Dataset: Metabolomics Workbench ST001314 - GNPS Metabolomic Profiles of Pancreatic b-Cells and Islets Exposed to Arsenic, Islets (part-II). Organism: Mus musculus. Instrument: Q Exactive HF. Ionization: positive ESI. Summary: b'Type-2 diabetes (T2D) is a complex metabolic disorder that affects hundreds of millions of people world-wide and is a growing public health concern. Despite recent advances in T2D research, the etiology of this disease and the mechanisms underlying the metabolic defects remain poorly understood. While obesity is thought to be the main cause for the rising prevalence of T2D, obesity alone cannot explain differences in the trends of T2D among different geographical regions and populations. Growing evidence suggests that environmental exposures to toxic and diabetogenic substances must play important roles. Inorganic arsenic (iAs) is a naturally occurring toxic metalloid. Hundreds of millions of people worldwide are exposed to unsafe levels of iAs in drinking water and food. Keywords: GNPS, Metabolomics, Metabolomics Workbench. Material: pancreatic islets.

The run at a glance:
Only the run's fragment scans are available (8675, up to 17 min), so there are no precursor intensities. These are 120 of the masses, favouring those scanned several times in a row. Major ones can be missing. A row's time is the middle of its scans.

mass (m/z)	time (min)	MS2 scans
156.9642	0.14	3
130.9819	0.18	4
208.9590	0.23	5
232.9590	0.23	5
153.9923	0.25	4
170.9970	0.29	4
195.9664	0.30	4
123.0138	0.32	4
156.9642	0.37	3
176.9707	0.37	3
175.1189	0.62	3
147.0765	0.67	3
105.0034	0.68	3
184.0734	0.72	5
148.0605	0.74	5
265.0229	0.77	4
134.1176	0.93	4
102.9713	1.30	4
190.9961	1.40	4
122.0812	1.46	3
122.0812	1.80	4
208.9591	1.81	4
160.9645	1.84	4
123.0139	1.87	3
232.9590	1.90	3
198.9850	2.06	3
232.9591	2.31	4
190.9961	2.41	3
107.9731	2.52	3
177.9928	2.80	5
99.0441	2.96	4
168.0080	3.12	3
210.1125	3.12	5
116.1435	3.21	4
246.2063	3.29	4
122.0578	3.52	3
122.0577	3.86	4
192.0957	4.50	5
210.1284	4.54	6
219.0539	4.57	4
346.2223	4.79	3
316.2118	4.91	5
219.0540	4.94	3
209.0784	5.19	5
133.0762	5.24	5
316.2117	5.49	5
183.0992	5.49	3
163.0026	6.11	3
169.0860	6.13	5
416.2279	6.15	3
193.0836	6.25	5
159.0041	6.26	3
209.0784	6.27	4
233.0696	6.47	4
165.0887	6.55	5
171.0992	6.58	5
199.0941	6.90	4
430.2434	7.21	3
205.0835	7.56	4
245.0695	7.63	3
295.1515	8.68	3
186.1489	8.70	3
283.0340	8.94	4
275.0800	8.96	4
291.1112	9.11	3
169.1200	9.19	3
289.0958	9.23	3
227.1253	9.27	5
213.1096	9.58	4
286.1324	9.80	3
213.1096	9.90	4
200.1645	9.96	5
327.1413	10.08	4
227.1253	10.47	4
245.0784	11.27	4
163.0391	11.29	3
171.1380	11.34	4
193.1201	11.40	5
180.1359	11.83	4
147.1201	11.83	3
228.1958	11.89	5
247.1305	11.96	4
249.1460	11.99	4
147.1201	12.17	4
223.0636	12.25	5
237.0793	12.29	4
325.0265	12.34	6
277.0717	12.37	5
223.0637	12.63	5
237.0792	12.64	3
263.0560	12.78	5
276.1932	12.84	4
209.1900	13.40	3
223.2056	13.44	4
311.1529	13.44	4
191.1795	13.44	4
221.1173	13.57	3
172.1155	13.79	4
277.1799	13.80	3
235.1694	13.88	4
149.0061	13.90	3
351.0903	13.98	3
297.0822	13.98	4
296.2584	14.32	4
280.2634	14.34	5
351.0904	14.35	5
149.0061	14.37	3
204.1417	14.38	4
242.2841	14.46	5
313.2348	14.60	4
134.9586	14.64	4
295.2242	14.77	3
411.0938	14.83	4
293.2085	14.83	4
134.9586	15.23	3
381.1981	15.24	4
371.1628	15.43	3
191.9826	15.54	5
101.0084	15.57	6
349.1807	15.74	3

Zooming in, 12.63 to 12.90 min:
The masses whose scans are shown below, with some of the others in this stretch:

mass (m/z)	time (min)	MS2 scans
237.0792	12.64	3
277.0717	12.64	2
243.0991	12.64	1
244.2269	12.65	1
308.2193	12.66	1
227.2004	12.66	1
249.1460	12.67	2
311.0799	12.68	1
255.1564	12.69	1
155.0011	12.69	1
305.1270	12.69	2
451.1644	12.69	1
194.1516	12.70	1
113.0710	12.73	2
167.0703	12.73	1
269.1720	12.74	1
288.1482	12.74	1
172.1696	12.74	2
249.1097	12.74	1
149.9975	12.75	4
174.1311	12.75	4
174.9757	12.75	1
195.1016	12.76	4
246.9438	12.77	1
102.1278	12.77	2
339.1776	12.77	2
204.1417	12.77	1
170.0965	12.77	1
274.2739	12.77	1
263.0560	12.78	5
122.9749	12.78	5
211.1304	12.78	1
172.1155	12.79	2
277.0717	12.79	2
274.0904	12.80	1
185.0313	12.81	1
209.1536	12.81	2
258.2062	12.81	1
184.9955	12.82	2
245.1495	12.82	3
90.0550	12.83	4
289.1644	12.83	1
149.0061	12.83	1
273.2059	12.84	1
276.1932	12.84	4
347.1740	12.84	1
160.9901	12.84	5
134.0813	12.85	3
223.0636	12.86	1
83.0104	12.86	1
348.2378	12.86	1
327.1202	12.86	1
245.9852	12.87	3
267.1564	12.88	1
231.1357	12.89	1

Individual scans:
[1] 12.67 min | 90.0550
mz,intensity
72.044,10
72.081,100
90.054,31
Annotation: Ion formula C3H8NO2+; adduct and structure open.

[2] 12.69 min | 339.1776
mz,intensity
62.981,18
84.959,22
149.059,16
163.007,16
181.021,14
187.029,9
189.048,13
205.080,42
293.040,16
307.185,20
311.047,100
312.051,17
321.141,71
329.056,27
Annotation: Ion formula C16H28NaO6+; adduct and structure open. This ion alone may not settle the call.

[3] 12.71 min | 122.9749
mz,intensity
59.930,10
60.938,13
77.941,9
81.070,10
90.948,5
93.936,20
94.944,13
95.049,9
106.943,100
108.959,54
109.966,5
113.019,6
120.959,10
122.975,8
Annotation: Likely inorganic or metal-containing ion.

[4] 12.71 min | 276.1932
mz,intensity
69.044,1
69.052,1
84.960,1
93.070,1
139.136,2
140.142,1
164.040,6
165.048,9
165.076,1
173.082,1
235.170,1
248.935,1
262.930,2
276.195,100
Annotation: Ion formula C15H27NNaO2+; adduct and structure open. This ion alone may not settle the call.

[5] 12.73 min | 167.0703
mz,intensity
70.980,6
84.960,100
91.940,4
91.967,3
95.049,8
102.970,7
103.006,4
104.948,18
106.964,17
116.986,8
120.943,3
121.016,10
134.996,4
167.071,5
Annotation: Best ion formula, uncertain: C9H11O3+. This scan alone may not settle the call. Much of the strong signal is not assigned to this ion.

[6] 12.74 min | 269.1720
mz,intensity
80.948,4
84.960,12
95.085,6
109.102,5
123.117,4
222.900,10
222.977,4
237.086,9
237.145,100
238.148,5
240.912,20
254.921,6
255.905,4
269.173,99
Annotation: Mass differences fit CH4O to 237.145.

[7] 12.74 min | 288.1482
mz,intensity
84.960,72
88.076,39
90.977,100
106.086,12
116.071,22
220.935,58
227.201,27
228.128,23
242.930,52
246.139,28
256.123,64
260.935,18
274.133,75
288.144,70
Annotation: Mass differences fit CH4O to 256.123, C2H4O2 to 228.128.

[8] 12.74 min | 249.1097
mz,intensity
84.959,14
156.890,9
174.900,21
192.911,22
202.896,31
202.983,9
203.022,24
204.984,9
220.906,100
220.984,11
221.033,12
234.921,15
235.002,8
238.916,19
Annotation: Best ion formula, uncertain: C12H18NaO4+. This spectrum alone may not be enough to confirm it. Much of the strong signal is not assigned to this ion.

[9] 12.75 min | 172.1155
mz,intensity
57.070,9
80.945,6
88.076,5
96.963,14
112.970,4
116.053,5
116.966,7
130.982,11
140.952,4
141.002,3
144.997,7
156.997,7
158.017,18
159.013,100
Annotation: Best ion formula, uncertain: C9H18NS+. This ion alone may not settle the call. Much of the strong signal is not assigned to this ion.

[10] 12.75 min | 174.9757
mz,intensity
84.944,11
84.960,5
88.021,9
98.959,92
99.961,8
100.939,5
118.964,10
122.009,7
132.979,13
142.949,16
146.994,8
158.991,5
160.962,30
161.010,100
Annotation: Likely inorganic or metal-containing ion.

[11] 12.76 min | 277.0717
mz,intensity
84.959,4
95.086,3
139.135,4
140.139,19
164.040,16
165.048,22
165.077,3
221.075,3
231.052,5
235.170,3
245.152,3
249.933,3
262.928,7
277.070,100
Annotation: No confident match or formula.

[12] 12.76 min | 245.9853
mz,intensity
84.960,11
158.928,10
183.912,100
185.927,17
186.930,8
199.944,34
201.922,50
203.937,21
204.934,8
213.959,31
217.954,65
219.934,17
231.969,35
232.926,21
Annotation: Likely inorganic or metal-containing ion.

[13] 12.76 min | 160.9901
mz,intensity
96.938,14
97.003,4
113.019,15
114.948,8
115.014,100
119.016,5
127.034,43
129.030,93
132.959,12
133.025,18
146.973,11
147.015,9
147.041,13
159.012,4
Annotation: Likely magnesium adduct ion: MgC7H5OS+.

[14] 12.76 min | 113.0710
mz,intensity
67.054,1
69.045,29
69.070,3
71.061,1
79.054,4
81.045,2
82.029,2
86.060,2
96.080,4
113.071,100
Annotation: Tentatively OCCn1ccnc1 (C5H8N2O, [M+H]+).
Annotated peaks:
  69.045: C3H5N2+ loss of C2H4O
  81.045: C4H5N2+ loss of CH4O
  82.029: C4H4NO+ loss of CH5N
  86.060: C4H8NO+ loss of HCN
  113.071: precursor
Possible structures for C5H8N2O [M+H]+ (probability):
  OCCn1ccnc1, p=0.58
  not listed, p=0.42

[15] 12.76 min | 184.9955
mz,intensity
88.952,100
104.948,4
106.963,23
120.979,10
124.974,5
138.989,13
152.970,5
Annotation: Likely inorganic or metal-containing ion.

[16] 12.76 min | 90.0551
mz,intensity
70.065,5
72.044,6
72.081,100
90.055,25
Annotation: Ion formula C3H8NO2+; adduct and structure open. Much of the strong signal is not assigned to this ion.

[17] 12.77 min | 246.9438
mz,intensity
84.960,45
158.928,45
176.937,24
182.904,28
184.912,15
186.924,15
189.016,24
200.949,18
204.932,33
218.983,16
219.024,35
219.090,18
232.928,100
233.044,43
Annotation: Likely inorganic or metal-containing ion.

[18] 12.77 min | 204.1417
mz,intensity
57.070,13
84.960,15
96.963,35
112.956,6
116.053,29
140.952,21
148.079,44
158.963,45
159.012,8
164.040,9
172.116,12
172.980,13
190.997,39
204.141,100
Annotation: Best ion formula, uncertain: C10H22NOS+.

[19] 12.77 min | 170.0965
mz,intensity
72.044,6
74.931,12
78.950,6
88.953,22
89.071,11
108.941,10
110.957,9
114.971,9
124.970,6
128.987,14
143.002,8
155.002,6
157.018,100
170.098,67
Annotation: No annotation.

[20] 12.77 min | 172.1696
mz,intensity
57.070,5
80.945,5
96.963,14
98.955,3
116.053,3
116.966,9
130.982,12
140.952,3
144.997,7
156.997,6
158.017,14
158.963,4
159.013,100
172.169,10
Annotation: Ion formula C10H22NO+; adduct and structure open. This scan alone may not settle the call. Much of the strong signal is not assigned to this ion.

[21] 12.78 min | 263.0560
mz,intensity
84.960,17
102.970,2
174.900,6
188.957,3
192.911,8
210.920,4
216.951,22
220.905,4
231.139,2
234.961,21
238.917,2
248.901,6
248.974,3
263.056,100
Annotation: Likely inorganic or metal-containing ion.

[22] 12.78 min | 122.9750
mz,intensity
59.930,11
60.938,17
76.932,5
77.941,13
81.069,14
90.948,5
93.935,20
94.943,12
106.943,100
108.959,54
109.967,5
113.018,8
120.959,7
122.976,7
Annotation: Likely inorganic or metal-containing ion.

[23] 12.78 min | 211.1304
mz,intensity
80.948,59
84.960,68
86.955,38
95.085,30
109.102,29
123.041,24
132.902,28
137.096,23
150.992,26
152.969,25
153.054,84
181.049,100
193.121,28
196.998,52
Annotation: Best ion formula, uncertain: C10H20NaO3+. This spectrum alone may not be enough to confirm it.

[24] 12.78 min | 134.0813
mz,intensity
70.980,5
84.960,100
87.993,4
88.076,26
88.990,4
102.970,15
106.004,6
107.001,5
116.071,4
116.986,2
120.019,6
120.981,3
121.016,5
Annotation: Best ion formula, uncertain: C5H12NO3+. This ion alone may not settle the call. Much of the strong signal is not assigned to this ion.

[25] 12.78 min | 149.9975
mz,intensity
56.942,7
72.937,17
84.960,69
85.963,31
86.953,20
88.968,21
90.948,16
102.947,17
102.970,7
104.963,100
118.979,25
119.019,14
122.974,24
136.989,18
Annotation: Likely inorganic or metal-containing ion.

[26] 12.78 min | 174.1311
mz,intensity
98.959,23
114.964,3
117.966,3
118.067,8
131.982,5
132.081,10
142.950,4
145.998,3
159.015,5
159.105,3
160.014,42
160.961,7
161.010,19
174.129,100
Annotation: Mass differences fit C4H8 to 118.067.

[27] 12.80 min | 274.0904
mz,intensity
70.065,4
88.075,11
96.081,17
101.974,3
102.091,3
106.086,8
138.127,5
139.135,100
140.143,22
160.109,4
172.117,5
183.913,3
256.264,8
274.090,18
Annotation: Unassigned.

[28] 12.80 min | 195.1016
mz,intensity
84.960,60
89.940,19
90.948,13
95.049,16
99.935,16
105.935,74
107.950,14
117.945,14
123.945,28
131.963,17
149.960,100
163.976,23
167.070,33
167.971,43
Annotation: Ion formula C11H15O3+; adduct and structure open. Much of the strong signal is not assigned to this ion.

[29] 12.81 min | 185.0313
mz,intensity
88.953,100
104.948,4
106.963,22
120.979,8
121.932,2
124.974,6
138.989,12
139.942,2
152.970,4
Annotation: Likely inorganic or metal-containing ion.

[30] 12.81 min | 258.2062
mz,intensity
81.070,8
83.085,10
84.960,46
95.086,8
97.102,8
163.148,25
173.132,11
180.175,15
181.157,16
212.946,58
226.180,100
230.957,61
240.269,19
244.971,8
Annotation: Ion C14H28NO3+, likely [M+H]+ of C14H27NO3; structure open.

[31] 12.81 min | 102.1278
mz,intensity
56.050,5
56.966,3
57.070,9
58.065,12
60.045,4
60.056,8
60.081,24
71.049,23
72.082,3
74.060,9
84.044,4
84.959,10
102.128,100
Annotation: Ion formula C6H16N+; adduct and structure open.

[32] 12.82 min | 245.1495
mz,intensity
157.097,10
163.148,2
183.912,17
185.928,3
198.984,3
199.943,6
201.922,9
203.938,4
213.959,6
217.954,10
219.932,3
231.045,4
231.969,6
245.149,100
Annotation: Not annotated.

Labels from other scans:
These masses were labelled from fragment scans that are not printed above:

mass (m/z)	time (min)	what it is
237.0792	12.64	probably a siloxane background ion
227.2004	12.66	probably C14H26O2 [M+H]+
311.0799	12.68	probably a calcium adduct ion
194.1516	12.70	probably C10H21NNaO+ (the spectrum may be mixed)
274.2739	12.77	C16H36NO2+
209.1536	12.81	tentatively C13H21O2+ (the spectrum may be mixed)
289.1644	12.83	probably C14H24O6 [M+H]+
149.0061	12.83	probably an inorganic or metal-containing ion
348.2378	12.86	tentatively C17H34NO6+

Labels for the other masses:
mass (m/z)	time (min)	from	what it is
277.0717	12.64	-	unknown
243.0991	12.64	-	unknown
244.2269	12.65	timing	probably [M+NH4]+ of the molecule that gives 227.2004 (C14H26O2)
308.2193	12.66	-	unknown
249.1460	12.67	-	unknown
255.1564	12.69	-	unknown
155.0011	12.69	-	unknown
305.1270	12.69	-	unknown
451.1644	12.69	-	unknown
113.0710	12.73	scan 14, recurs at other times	tentatively OCCn1ccnc1, C5H8N2O [M+H]+ (perhaps background, or a peak's tail)
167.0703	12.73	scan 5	tentatively C9H11O3+ (the spectrum may be mixed)
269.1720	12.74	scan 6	unknown
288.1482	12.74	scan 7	unknown
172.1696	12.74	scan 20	probably C10H22NO+ (the spectrum may be mixed)
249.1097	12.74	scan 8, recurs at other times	tentatively C12H18NaO4+ (the spectrum may be mixed) (perhaps background, or a peak's tail)
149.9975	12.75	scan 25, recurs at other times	probably an inorganic or metal-containing ion (perhaps background, or a peak's tail)
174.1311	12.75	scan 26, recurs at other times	unknown (perhaps background, or a peak's tail)
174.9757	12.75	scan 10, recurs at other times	probably an inorganic or metal-containing ion (perhaps background, or a peak's tail)
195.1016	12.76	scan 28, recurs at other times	probably C11H15O3+ (the spectrum may be mixed) (perhaps background, or a peak's tail)
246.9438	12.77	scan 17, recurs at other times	probably an inorganic or metal-containing ion (perhaps background, or a peak's tail)
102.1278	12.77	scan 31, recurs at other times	probably C6H16N+ (perhaps background, or a peak's tail)
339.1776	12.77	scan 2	probably C16H28NaO6+
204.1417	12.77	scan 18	tentatively C10H22NOS+
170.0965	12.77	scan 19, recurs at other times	unknown (perhaps background, or a peak's tail)
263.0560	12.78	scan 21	probably an inorganic or metal-containing ion
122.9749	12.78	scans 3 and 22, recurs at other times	probably an inorganic or metal-containing ion (perhaps background, or a peak's tail)
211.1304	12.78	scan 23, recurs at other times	tentatively C10H20NaO3+ (perhaps background, or a peak's tail)
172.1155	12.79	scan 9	tentatively C9H18NS+ (the spectrum may be mixed)
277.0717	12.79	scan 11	unknown
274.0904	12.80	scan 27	unknown
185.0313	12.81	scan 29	probably an inorganic or metal-containing ion
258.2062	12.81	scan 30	probably C14H27NO3 [M+H]+
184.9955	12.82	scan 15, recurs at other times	probably an inorganic or metal-containing ion (perhaps background, or a peak's tail)
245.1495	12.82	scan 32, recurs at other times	unknown (perhaps background, or a peak's tail)
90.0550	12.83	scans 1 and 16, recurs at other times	probably C3H8NO2+ (perhaps background, or a peak's tail)
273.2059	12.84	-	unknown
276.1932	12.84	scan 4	probably C15H27NNaO2+
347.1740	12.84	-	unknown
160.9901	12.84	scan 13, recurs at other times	probably a magnesium adduct ion (perhaps background, or a peak's tail)
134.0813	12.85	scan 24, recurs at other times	tentatively C5H12NO3+ (the spectrum may be mixed) (perhaps background, or a peak's tail)
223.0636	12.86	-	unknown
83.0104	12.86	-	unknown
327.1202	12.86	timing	probably [M+K]+ of the molecule that gives 289.1644 (C14H24O6)
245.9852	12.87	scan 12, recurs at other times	probably an inorganic or metal-containing ion (perhaps background, or a peak's tail)
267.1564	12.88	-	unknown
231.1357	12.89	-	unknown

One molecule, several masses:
- At 12.66 min, 2 masses probably come from one molecule, C14H26O2: 227.2004 [M+H]+ and 244.2269 [M+NH4]+.
- At 12.83 min, 2 masses probably come from one molecule, C14H24O6: 289.1644 [M+H]+ and 327.1202 [M+K]+.